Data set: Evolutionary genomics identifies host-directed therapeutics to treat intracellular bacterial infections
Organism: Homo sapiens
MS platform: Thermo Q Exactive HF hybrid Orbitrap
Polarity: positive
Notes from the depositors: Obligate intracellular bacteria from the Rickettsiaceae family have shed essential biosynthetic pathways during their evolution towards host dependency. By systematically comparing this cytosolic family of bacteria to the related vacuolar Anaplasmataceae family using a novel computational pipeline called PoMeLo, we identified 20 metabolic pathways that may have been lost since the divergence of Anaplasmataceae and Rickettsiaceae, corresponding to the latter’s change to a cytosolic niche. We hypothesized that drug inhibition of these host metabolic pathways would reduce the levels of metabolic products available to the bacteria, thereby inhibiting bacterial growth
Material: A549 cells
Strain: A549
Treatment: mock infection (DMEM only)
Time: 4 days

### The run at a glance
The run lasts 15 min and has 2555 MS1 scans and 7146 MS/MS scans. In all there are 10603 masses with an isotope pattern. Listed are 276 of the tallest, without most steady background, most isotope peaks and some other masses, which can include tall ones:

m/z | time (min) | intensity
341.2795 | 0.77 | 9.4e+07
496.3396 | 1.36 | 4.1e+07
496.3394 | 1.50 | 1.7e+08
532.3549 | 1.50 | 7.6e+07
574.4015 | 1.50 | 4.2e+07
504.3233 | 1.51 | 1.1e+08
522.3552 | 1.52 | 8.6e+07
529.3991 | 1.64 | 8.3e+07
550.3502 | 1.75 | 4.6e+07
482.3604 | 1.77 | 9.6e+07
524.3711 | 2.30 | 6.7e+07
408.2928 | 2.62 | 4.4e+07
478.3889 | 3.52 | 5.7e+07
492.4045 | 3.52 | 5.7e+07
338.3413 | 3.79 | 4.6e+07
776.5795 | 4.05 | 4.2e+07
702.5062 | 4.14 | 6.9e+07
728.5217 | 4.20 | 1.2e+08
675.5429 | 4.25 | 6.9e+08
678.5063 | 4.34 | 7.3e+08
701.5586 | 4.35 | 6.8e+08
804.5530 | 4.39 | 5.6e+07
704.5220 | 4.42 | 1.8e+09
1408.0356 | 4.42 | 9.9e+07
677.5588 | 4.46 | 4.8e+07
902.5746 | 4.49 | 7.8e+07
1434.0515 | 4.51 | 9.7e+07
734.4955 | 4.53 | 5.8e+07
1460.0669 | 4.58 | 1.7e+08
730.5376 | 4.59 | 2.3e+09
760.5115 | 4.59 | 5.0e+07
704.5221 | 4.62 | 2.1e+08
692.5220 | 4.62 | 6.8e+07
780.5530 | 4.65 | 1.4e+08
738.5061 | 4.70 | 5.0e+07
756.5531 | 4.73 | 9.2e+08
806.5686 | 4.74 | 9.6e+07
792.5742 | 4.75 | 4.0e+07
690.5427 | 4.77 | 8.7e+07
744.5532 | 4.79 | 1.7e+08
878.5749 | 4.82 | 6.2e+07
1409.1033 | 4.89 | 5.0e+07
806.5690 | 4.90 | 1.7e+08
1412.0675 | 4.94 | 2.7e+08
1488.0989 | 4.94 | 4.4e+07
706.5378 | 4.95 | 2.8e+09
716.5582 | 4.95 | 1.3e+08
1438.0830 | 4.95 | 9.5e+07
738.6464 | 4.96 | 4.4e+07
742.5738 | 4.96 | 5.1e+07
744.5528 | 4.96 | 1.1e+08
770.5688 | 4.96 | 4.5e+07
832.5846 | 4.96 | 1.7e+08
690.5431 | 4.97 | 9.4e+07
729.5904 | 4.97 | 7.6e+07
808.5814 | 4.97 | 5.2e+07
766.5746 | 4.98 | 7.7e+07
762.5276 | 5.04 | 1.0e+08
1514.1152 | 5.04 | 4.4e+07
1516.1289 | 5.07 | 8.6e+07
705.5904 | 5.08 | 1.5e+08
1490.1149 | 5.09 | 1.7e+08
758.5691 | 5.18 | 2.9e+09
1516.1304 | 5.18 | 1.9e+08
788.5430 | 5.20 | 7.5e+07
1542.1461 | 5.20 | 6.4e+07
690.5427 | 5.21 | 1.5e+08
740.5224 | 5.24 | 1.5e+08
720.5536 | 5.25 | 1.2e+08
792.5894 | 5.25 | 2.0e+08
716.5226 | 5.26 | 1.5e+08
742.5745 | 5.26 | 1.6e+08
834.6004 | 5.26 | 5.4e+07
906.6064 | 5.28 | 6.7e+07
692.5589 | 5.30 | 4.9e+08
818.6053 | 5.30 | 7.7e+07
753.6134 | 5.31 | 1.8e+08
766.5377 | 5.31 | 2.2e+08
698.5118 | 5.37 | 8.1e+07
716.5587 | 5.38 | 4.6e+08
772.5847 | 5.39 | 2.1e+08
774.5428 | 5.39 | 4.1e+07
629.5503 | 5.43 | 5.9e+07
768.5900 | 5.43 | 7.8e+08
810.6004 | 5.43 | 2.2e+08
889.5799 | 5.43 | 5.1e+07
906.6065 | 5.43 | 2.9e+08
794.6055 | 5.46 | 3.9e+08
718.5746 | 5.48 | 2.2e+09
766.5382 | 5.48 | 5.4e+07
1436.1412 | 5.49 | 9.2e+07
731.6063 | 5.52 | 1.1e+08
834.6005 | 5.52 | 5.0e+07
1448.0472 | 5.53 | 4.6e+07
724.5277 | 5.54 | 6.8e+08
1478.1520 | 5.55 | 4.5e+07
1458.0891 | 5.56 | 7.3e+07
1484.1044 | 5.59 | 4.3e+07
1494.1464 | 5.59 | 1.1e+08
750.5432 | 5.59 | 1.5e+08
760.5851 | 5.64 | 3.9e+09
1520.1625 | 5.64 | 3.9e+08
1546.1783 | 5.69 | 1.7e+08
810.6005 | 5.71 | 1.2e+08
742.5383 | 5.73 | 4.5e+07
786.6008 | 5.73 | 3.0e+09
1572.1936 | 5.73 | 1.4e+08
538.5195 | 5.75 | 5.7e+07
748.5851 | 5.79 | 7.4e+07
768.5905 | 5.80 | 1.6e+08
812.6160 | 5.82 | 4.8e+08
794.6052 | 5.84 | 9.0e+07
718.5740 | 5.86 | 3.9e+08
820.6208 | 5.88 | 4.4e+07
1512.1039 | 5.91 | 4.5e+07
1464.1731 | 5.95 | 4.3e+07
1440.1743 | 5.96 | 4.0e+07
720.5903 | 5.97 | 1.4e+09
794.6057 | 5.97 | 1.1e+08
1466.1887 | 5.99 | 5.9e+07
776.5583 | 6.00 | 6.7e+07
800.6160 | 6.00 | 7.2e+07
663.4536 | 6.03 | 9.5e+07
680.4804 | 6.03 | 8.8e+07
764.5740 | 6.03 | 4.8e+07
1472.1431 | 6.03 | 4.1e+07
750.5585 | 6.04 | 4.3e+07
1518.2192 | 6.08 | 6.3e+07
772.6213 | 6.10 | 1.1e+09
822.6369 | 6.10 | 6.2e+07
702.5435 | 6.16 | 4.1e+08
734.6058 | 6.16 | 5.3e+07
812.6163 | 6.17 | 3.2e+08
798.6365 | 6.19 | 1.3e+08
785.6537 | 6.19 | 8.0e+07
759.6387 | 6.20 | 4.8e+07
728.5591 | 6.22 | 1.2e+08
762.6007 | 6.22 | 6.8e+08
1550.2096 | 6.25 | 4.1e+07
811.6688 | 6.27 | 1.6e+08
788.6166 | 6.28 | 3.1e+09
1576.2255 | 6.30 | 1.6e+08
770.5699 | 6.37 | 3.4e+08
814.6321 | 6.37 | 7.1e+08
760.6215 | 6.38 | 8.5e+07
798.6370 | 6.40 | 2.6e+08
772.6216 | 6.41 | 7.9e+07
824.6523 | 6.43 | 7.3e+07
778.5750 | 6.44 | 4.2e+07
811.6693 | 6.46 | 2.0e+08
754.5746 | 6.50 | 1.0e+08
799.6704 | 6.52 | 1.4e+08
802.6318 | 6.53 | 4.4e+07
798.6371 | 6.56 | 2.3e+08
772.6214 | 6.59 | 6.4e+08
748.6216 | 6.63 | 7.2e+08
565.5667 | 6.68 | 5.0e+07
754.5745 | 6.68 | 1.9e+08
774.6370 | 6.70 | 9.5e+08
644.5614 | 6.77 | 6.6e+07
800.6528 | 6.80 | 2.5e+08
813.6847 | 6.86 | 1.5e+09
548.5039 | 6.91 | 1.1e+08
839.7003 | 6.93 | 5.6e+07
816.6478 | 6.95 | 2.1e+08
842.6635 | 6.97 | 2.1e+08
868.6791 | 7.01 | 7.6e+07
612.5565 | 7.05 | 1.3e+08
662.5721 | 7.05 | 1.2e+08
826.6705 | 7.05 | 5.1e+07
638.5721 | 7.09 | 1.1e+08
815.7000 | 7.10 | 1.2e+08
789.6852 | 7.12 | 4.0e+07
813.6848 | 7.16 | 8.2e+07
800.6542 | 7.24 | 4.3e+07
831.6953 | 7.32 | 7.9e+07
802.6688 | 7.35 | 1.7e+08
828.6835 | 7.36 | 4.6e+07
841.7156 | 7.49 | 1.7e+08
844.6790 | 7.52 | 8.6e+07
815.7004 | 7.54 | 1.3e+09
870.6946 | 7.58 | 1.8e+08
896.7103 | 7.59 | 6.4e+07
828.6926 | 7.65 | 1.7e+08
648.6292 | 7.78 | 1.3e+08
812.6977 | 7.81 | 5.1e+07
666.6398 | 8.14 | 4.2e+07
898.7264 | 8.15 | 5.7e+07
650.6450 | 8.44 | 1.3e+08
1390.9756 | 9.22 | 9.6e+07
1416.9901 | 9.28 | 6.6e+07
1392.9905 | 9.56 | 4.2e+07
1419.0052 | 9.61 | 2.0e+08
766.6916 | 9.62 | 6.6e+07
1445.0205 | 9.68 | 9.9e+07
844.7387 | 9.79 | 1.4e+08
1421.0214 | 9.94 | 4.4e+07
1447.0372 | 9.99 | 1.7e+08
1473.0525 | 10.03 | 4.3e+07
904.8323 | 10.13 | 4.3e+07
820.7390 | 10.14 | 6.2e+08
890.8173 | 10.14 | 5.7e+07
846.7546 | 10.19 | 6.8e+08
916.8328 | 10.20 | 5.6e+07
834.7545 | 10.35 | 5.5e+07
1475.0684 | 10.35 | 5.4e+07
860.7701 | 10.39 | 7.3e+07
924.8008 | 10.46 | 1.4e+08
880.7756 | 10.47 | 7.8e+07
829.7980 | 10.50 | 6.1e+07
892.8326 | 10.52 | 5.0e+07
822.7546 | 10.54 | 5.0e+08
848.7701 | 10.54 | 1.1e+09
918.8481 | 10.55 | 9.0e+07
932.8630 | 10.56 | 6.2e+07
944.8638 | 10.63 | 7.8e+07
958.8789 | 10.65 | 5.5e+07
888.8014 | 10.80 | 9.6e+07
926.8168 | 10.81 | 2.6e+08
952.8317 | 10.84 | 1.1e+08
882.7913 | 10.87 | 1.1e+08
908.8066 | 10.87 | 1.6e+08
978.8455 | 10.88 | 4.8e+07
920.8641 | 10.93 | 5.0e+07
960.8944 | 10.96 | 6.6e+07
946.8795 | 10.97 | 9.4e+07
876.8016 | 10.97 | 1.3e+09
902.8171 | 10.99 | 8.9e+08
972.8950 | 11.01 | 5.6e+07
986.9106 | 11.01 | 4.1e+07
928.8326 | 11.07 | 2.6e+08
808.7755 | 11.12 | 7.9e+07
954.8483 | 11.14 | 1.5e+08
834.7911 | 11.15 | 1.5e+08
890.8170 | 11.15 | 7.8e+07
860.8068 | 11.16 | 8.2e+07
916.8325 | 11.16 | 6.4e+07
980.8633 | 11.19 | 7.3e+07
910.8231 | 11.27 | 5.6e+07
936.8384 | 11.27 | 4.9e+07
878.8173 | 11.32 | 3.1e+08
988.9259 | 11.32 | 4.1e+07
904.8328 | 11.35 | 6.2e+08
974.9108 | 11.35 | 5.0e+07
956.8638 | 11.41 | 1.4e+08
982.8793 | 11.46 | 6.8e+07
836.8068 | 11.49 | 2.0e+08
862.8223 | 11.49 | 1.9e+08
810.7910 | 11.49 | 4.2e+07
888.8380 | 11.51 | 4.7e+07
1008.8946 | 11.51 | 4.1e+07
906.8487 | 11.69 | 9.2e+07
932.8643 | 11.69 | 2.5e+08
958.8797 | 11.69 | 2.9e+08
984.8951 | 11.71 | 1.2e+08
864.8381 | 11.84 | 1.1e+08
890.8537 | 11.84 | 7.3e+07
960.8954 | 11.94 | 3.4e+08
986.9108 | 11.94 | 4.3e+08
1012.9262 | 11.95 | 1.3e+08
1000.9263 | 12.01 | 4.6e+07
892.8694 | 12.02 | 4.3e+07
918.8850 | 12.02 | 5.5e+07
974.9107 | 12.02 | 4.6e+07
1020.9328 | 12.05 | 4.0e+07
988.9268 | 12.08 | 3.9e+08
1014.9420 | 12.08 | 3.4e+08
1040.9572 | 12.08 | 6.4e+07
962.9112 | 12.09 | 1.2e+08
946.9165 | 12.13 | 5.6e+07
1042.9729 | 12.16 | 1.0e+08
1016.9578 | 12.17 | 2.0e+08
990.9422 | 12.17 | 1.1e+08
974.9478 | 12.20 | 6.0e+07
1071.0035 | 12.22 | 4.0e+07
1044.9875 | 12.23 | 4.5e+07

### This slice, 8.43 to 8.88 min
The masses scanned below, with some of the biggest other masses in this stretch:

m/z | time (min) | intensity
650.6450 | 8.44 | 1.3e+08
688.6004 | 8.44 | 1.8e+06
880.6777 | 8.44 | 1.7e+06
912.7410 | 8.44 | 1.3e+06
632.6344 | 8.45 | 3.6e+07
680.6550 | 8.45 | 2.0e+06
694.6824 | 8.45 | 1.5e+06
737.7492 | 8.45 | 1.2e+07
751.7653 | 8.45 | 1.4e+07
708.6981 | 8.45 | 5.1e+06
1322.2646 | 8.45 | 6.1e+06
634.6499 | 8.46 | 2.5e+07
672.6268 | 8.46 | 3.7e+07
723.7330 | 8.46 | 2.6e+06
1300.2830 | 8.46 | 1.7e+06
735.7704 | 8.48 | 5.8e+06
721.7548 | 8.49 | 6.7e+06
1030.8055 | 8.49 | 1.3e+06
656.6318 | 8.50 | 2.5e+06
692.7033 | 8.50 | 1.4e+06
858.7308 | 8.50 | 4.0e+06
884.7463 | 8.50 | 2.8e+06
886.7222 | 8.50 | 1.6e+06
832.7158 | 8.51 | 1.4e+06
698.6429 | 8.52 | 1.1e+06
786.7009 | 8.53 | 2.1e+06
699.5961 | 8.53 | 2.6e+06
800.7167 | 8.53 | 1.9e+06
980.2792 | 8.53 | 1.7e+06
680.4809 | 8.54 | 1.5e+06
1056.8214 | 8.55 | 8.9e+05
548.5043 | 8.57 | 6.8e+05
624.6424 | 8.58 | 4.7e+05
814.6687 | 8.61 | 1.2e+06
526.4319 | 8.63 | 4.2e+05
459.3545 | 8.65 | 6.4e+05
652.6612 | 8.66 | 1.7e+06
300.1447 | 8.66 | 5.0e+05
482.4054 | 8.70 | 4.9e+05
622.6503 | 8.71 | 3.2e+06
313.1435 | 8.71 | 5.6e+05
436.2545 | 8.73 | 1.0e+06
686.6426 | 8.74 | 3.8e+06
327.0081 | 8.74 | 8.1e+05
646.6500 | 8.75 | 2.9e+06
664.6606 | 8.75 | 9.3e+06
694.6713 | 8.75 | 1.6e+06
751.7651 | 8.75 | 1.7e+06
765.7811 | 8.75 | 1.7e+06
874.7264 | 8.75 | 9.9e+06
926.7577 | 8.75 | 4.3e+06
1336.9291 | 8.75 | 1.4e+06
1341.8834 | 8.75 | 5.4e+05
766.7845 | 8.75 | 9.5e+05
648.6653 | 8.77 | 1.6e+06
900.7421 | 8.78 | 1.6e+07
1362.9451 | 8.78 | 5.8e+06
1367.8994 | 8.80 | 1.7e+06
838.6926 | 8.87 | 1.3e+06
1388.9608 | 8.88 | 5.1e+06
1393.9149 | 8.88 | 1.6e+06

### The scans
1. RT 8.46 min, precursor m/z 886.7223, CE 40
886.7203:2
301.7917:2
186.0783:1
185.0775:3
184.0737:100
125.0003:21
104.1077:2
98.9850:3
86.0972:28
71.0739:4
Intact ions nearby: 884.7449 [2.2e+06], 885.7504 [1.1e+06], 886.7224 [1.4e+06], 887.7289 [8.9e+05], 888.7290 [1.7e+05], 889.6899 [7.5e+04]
Level 3: PC 43:1 | C51H100NO8P | [M+H]+.
Peak assignments:
86.0972: C5H12N+
125.0003: C2H6O4P+
184.0737: C5H15NO4P+

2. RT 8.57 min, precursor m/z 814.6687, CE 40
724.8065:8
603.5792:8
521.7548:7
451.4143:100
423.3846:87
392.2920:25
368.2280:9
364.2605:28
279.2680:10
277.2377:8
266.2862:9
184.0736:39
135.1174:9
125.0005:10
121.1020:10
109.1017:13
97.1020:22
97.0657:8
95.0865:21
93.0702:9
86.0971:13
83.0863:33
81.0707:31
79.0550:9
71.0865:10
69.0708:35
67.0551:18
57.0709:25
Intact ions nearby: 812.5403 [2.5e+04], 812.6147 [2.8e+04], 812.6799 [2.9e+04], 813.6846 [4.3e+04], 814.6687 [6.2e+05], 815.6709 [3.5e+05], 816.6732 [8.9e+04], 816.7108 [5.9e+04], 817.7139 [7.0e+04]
Composition C47H93NO7P+; not identified further. Confidence 0.97.
Peak assignments:
57.0709: C4H9+
67.0551: C5H7+
69.0708: C5H9+
71.0865: C5H11+
79.0550: C6H7+
81.0707: C6H9+
83.0863: C6H11+
86.0971: C5H12N+
93.0702: C7H9+
95.0865: C7H11+
97.0657: C6H9O+
97.1020: C7H13+
109.1017: C8H13+
121.1020: C9H13+
125.0005: C2H6O4P+
135.1174: C10H15+
184.0736: C5H15NO4P+
266.2862: C18H36N+
423.3846: C27H51O3+

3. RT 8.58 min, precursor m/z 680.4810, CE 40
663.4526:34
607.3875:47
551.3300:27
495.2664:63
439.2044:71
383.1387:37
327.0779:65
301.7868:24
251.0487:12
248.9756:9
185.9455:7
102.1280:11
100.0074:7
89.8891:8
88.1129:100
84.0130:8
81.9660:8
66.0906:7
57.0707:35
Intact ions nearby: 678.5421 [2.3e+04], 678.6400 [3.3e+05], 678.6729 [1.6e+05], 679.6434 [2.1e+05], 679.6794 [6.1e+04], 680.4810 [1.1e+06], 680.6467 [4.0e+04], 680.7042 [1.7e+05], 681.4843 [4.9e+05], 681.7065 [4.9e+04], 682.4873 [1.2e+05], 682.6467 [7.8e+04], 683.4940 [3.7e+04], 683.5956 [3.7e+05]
Ion formula probably C42H67NO4P+.

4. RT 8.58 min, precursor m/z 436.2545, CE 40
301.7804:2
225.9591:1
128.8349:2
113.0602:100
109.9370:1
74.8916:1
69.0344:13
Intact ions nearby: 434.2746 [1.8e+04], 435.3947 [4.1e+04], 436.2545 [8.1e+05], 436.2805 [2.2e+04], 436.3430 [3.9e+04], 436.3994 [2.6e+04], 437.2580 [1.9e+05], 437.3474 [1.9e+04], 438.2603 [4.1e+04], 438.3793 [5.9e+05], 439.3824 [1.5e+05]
[M+NH4]+ of C20H34O9; best candidate, uncertain: C=C(C)C(=O)OCCOCCOCCOCCOCCOCCOC(=O)C(=C)C. Confidence 0.68.
Candidates for C20H34O9 [M+NH4]+, with the chance of each:
C=C(C)C(=O)OCCOCCOCCOCCOCCOCCOC(=O)C(=C)C, p=68%
something else, p=32%
Peak assignments:
69.0344: C4H5O+
113.0602: C6H9O2+

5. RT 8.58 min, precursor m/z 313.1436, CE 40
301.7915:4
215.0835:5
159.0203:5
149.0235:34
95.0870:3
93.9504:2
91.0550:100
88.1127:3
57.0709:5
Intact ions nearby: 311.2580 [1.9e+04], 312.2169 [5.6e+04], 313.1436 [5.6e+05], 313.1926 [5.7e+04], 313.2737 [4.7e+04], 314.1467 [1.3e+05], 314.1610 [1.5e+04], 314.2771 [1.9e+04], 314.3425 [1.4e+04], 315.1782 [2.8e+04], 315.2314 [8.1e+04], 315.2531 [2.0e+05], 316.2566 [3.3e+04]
[M+H]+ of C19H20O4; probably Benzyl butyl phthalate, CCCCOC(=O)c1ccccc1C(=O)OCc1ccccc1 or a near isomer. Confidence 0.82.
Peak assignments:
57.0709: C4H9+
91.0550: C7H7+
149.0235: C8H5O3+

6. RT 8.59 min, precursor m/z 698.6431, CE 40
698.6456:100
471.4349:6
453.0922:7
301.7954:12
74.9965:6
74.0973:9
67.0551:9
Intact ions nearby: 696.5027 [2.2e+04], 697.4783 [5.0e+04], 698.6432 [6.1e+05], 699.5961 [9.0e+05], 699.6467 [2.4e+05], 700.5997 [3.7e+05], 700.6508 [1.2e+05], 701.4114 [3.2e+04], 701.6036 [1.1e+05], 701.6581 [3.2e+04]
Ion formula probably C44H85NNaO3+. Another ion of the same compound would help confirm this.

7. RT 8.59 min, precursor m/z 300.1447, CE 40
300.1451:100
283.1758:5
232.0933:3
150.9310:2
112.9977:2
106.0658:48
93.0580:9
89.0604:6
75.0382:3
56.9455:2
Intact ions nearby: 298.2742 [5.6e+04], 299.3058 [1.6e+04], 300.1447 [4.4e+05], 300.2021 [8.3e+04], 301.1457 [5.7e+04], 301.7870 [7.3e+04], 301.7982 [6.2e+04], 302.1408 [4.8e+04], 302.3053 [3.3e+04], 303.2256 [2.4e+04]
Formula candidates: C14H22NO6+ 0.47. Small ions: 106.0658 C7H8N+, 89.0604 C4H9O2+.

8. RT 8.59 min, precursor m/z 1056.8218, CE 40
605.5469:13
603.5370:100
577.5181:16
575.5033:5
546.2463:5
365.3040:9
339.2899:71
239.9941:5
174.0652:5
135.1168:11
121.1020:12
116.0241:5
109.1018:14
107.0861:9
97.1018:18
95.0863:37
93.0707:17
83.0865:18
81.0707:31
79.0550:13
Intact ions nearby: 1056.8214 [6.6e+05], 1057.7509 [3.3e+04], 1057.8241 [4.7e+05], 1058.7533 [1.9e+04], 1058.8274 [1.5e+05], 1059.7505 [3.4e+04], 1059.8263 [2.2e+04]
Small ions: 121.1020 C9H13+, 109.1018 C8H13+, 107.0861 C8H11+, 97.1018 C7H13+, 95.0863 C7H11+, 93.0707 C7H9+, 83.0865 C6H11+, 81.0707 C6H9+, 79.0550 C6H7+.

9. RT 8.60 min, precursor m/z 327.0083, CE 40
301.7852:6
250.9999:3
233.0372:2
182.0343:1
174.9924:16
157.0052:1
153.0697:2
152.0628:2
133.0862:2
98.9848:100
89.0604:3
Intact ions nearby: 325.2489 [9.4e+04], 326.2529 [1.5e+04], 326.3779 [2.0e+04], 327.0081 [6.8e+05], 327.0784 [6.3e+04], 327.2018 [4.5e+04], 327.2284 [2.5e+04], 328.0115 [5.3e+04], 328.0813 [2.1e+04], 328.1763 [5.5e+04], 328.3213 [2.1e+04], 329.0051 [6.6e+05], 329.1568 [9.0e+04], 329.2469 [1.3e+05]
Ion formula probably C9H19Cl3O4P+. Confidence 0.88.
Peak assignments:
174.9924: C3H9ClO4P+

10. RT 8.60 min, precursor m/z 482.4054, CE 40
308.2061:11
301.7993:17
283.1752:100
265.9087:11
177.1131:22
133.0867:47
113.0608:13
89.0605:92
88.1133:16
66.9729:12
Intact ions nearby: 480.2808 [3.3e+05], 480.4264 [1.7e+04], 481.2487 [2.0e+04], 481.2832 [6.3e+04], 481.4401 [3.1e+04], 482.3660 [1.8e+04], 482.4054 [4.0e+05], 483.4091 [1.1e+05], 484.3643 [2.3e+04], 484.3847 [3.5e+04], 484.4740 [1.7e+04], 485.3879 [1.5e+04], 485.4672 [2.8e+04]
C25H56NO7+; most likely C25H52O7 as [M+NH4]+. No structure assigned. Confidence 0.91.
Candidates for C25H52O7 [M+NH4]+, with the chance of each:
CCCCCCCCCCCCCOCCOCCOCCOCCOCCOCCO, p=28%
CCCCCCCCCCCC(C)OCCOCCOCCOCCOCCOCCO (in silico), p=6%
something else, p=66%
Peak assignments:
113.0608: C6H9O2+

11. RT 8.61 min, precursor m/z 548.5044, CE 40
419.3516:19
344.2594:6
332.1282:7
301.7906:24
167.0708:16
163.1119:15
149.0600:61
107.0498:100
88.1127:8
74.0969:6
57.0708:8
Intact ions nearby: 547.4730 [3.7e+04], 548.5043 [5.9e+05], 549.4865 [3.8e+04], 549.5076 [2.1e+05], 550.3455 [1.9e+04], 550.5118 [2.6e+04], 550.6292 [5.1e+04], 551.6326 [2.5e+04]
[M+NH4]+ of C35H62O3; probably Irganox 1076, CCCCCCCCCCCCCCCCCCOC(=O)CCc1cc(C(C)(C)C)c(O)c(C(C)(C)C)c1 or a near isomer. Confidence 0.79.
Peak assignments:
57.0708: C4H9+
107.0498: C7H7O+
149.0600: C9H9O2+
163.1119: C11H15O+
167.0708: C9H11O3+

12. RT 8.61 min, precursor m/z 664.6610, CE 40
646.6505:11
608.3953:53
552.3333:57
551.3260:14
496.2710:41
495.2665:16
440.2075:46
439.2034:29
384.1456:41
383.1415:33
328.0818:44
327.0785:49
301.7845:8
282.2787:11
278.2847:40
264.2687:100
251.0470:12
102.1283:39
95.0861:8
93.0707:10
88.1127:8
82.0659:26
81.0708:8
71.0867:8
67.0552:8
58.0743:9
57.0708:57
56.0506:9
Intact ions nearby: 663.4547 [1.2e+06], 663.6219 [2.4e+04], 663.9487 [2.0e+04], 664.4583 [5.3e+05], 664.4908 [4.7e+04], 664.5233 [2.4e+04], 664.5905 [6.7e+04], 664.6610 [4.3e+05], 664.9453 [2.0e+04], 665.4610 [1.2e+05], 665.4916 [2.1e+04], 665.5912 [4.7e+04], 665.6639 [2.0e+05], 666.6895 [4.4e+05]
Composition C43H86NO3+; not identified further. A better scan would help confirm this. Much of the strong signal is not assigned to this ion. The spectrum may be mixed.

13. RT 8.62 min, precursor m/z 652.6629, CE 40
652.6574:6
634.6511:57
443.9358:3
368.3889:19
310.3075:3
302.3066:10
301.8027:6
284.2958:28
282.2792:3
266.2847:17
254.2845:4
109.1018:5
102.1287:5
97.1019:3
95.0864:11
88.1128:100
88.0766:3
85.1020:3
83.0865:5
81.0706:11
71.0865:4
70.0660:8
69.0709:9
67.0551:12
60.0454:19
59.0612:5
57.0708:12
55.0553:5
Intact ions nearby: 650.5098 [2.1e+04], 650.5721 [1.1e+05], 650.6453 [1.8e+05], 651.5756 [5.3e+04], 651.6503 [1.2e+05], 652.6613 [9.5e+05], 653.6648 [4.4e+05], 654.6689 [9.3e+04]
Likely the lipid Cer 42:0;O2 (C42H85NO3, [M+H]+). Confidence 0.89.
Peak assignments:
55.0553: C4H7+
57.0708: C4H9+
60.0454: C2H6NO+
67.0551: C5H7+
69.0709: C5H9+
70.0660: C4H8N+
81.0706: C6H9+
83.0865: C6H11+
88.1128: C5H14N+
95.0864: C7H11+
102.1287: C6H16N+
109.1018: C8H13+
284.2958: C18H38NO+
302.3066: C18H40NO2+
652.6574: C42H86NO3+ (precursor)

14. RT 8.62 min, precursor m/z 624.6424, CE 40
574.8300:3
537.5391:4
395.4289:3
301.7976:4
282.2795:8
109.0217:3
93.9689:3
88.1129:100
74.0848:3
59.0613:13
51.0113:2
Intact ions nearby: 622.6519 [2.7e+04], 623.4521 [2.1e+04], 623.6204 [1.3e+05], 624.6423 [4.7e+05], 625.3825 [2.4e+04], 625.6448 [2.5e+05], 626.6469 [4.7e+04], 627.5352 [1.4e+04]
Formula candidates: C44H82N+ 0.18. Small ions: 88.1129 C5H14N+, 59.0613 C2H7N2+.

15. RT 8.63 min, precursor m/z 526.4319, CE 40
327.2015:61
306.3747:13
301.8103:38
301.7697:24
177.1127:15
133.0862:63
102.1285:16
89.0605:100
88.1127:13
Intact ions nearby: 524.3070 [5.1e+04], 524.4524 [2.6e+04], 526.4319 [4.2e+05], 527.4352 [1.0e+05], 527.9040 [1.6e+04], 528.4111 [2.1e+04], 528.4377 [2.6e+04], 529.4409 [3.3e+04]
C27H60NO8+; most likely C27H56O8 as [M+NH4]+. No structure assigned. Confidence 0.94.
Candidates for C27H56O8 [M+NH4]+, with the chance of each:
CCCCCCCCCCCCCOCCOCCOCCOCCOCCOCCOCCO, p=19%
CCCCCCCCCCCC(C)OCCOCCOCCOCCOCCOCCOCCO (in silico), p=10%
something else, p=71%

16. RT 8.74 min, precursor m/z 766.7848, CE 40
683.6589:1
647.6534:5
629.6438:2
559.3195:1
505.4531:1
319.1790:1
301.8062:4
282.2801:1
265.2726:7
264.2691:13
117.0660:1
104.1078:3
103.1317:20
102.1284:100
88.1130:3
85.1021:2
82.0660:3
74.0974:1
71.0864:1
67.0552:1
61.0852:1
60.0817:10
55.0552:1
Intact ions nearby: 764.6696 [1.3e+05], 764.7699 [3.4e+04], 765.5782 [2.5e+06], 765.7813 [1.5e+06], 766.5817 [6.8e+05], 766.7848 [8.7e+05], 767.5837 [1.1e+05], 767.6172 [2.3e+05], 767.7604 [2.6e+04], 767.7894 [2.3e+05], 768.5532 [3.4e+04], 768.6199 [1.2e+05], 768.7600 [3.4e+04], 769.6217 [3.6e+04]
Small ions: 102.1284 C6H16N+, 60.0817 C3H10N+.

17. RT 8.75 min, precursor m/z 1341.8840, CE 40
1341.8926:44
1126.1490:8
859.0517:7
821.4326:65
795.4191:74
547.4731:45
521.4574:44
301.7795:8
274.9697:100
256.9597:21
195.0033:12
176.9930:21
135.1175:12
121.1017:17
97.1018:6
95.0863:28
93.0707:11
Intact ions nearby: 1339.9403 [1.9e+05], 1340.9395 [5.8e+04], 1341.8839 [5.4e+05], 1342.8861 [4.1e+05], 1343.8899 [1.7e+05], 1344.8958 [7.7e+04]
Small ions: 135.1175 C10H15+, 121.1017 C9H13+, 97.1018 C7H13+, 95.0863 C7H11+, 93.0707 C7H9+.

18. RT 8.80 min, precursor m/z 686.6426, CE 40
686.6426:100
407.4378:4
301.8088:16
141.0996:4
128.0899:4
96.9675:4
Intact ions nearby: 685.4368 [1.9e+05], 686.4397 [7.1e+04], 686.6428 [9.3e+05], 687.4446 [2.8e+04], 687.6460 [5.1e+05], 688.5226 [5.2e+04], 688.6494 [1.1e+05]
Appears at about the same time as scan 12, and together they fit one molecule, C43H85NO3, as [M+H]+ there and [M+Na]+ here. The ion is then C43H85NNaO3+.

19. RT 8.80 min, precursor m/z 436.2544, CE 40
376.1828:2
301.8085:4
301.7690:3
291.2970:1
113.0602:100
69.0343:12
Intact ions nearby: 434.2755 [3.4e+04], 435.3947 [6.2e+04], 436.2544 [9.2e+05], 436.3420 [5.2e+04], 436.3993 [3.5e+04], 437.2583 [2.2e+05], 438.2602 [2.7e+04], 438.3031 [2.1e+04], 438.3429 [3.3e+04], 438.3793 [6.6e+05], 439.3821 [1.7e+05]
[M+NH4]+ of C20H34O9; best candidate, uncertain: C=C(C)C(=O)OCCOCCOCCOCCOCCOCCOC(=O)C(=C)C. Confidence 0.68.
Candidates for C20H34O9 [M+NH4]+, with the chance of each:
C=C(C)C(=O)OCCOCCOCCOCCOCCOCCOC(=O)C(=C)C, p=68%
something else, p=32%
Peak assignments:
69.0343: C4H5O+
113.0602: C6H9O2+

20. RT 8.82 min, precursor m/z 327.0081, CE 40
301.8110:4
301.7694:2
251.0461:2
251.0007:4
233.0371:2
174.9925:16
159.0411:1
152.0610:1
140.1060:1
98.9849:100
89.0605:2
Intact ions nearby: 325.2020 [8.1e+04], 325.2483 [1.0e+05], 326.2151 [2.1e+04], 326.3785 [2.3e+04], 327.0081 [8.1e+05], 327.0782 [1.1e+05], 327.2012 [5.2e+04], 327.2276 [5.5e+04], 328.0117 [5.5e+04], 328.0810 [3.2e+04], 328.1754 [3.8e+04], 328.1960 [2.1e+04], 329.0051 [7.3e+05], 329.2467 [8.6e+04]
Ion formula probably C9H19Cl3O4P+.

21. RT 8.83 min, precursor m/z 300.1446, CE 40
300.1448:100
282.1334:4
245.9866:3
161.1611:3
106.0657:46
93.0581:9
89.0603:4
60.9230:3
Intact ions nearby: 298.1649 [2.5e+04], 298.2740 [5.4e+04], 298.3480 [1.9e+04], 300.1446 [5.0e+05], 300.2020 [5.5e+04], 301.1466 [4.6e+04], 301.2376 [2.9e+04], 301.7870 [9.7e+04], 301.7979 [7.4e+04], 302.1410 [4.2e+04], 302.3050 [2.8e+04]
Formula candidates: C14H22NO6+ 0.85. The first would be C14H21NO6 as [M+H]+. Under C14H22NO6+: assigned ions: 106.0657 C7H8N+, 89.0603 C4H9O2+.

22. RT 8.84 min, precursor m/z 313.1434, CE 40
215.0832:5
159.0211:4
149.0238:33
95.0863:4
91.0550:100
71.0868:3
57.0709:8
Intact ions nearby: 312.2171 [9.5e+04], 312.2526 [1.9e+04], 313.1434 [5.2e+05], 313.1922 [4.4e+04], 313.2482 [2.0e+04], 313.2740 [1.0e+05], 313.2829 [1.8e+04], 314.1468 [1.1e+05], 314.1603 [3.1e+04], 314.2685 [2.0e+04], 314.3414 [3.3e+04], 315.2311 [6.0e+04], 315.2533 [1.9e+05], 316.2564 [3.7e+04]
[M+H]+ of C19H20O4; probably Benzyl butyl phthalate, CCCCOC(=O)c1ccccc1C(=O)OCc1ccccc1 or a near isomer. Confidence 0.82.
Peak assignments:
57.0709: C4H9+
91.0550: C7H7+
149.0238: C8H5O3+

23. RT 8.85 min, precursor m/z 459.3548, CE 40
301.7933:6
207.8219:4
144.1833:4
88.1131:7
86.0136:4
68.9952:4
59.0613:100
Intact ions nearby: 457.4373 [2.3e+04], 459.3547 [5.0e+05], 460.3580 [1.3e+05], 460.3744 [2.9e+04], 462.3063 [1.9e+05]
Small ions: 88.1131 C5H14N+, 59.0613 C2H7N2+.

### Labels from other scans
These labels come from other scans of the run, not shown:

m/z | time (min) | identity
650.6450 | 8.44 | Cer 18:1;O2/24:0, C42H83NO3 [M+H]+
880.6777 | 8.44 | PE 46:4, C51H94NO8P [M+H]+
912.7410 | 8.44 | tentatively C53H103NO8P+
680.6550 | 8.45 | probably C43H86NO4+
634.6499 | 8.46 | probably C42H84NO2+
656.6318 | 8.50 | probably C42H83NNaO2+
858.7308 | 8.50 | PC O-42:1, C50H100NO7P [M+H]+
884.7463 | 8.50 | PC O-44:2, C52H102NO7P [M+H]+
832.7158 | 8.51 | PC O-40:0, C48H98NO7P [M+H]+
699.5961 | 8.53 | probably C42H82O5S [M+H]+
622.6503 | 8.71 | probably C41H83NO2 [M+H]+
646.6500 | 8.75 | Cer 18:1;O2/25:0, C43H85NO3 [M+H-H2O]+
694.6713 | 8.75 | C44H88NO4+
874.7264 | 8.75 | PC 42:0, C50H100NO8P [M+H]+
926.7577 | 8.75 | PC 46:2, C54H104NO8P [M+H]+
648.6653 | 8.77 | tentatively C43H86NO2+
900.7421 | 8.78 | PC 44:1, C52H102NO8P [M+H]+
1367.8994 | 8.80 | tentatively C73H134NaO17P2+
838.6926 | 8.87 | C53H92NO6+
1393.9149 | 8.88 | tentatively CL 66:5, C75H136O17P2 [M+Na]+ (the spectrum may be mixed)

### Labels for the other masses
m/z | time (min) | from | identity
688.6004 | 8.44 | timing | probably [M+K]+ of the molecule that gives 650.6450 (Cer 18:1;O2/24:0)
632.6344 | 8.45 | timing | probably [M+H-H2O]+ of the molecule that gives 650.6450 (Cer 18:1;O2/24:0)
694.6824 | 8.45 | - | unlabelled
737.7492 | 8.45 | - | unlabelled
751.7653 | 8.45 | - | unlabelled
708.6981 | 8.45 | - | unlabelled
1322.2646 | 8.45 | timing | probably [2M+Na]+ of the molecule that gives 650.6450 (Cer 18:1;O2/24:0)
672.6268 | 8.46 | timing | probably [M+Na]+ of the molecule that gives 650.6450 (Cer 18:1;O2/24:0)
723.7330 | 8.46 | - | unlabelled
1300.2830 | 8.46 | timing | probably [2M+H]+ of the molecule that gives 650.6450 (Cer 18:1;O2/24:0)
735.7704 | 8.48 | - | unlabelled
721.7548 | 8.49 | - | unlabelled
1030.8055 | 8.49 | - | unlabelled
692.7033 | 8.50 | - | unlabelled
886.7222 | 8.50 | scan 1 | PC 43:1, C51H100NO8P [M+H]+
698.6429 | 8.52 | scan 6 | tentatively C44H85NNaO3+
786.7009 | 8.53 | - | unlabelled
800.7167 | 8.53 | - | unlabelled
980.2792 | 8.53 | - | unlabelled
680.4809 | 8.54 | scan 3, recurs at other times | tentatively C42H67NO4P+ (perhaps background, or a peak's tail)
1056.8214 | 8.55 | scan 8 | unlabelled
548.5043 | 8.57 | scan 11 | likely Irganox 1076 or an isomer, C35H62O3 [M+NH4]+, usually a lab contaminant
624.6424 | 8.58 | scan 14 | unlabelled
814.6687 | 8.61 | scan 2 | C47H93NO7P+
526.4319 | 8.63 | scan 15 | probably C27H56O8 [M+NH4]+
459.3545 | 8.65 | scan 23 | unlabelled
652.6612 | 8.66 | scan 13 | likely Cer 42:0;O2, C42H85NO3 [M+H]+
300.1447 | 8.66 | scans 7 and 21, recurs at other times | unlabelled (perhaps background, or a peak's tail)
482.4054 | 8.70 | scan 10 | probably C25H52O7 [M+NH4]+
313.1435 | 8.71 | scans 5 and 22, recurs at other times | likely Benzyl butyl phthalate or an isomer, C19H20O4 [M+H]+, usually a lab contaminant (perhaps background, or a peak's tail)
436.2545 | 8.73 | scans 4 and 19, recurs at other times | tentatively C=C(C)C(=O)OCCOCCOCCOCCOCCOCCOC(=O)C(=C)C, C20H34O9 [M+NH4]+, usually a lab contaminant (perhaps background, or a peak's tail)
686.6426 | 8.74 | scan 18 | probably C43H85NNaO3+
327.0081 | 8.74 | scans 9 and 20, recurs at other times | tentatively C9H19Cl3O4P+ (perhaps background, or a peak's tail)
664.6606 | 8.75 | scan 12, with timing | probably [M+H]+ of the molecule that gives 646.6500 (Cer 18:1;O2/25:0)
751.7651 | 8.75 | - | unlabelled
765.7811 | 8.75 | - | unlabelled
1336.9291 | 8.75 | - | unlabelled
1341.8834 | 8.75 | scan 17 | unlabelled
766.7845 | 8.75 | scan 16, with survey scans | probably an isotope peak of 765.7811
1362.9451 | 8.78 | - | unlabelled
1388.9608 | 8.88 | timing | probably [M+NH4]+ of the molecule that gives 1393.9149 (tentatively CL 66:5)

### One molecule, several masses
- At 8.44 min, 6 masses probably come from one molecule, Cer 18:1;O2/24:0 (C42H83NO3): 650.6450 [M+H]+, 672.6268 [M+Na]+, 688.6004 [M+K]+, 632.6344 [M+H-H2O]+, 1300.2830 [2M+H]+ and 1322.2646 [2M+Na]+.
- At 8.75 min, 2 masses probably come from one molecule, Cer 18:1;O2/25:0 (C43H85NO3): 646.6500 [M+H-H2O]+ and 664.6606 [M+H]+.
- At 8.88 min, 2 masses probably come from one molecule, tentatively CL 66:5 (C75H136O17P2): 1393.9149 [M+Na]+ and 1388.9608 [M+NH4]+.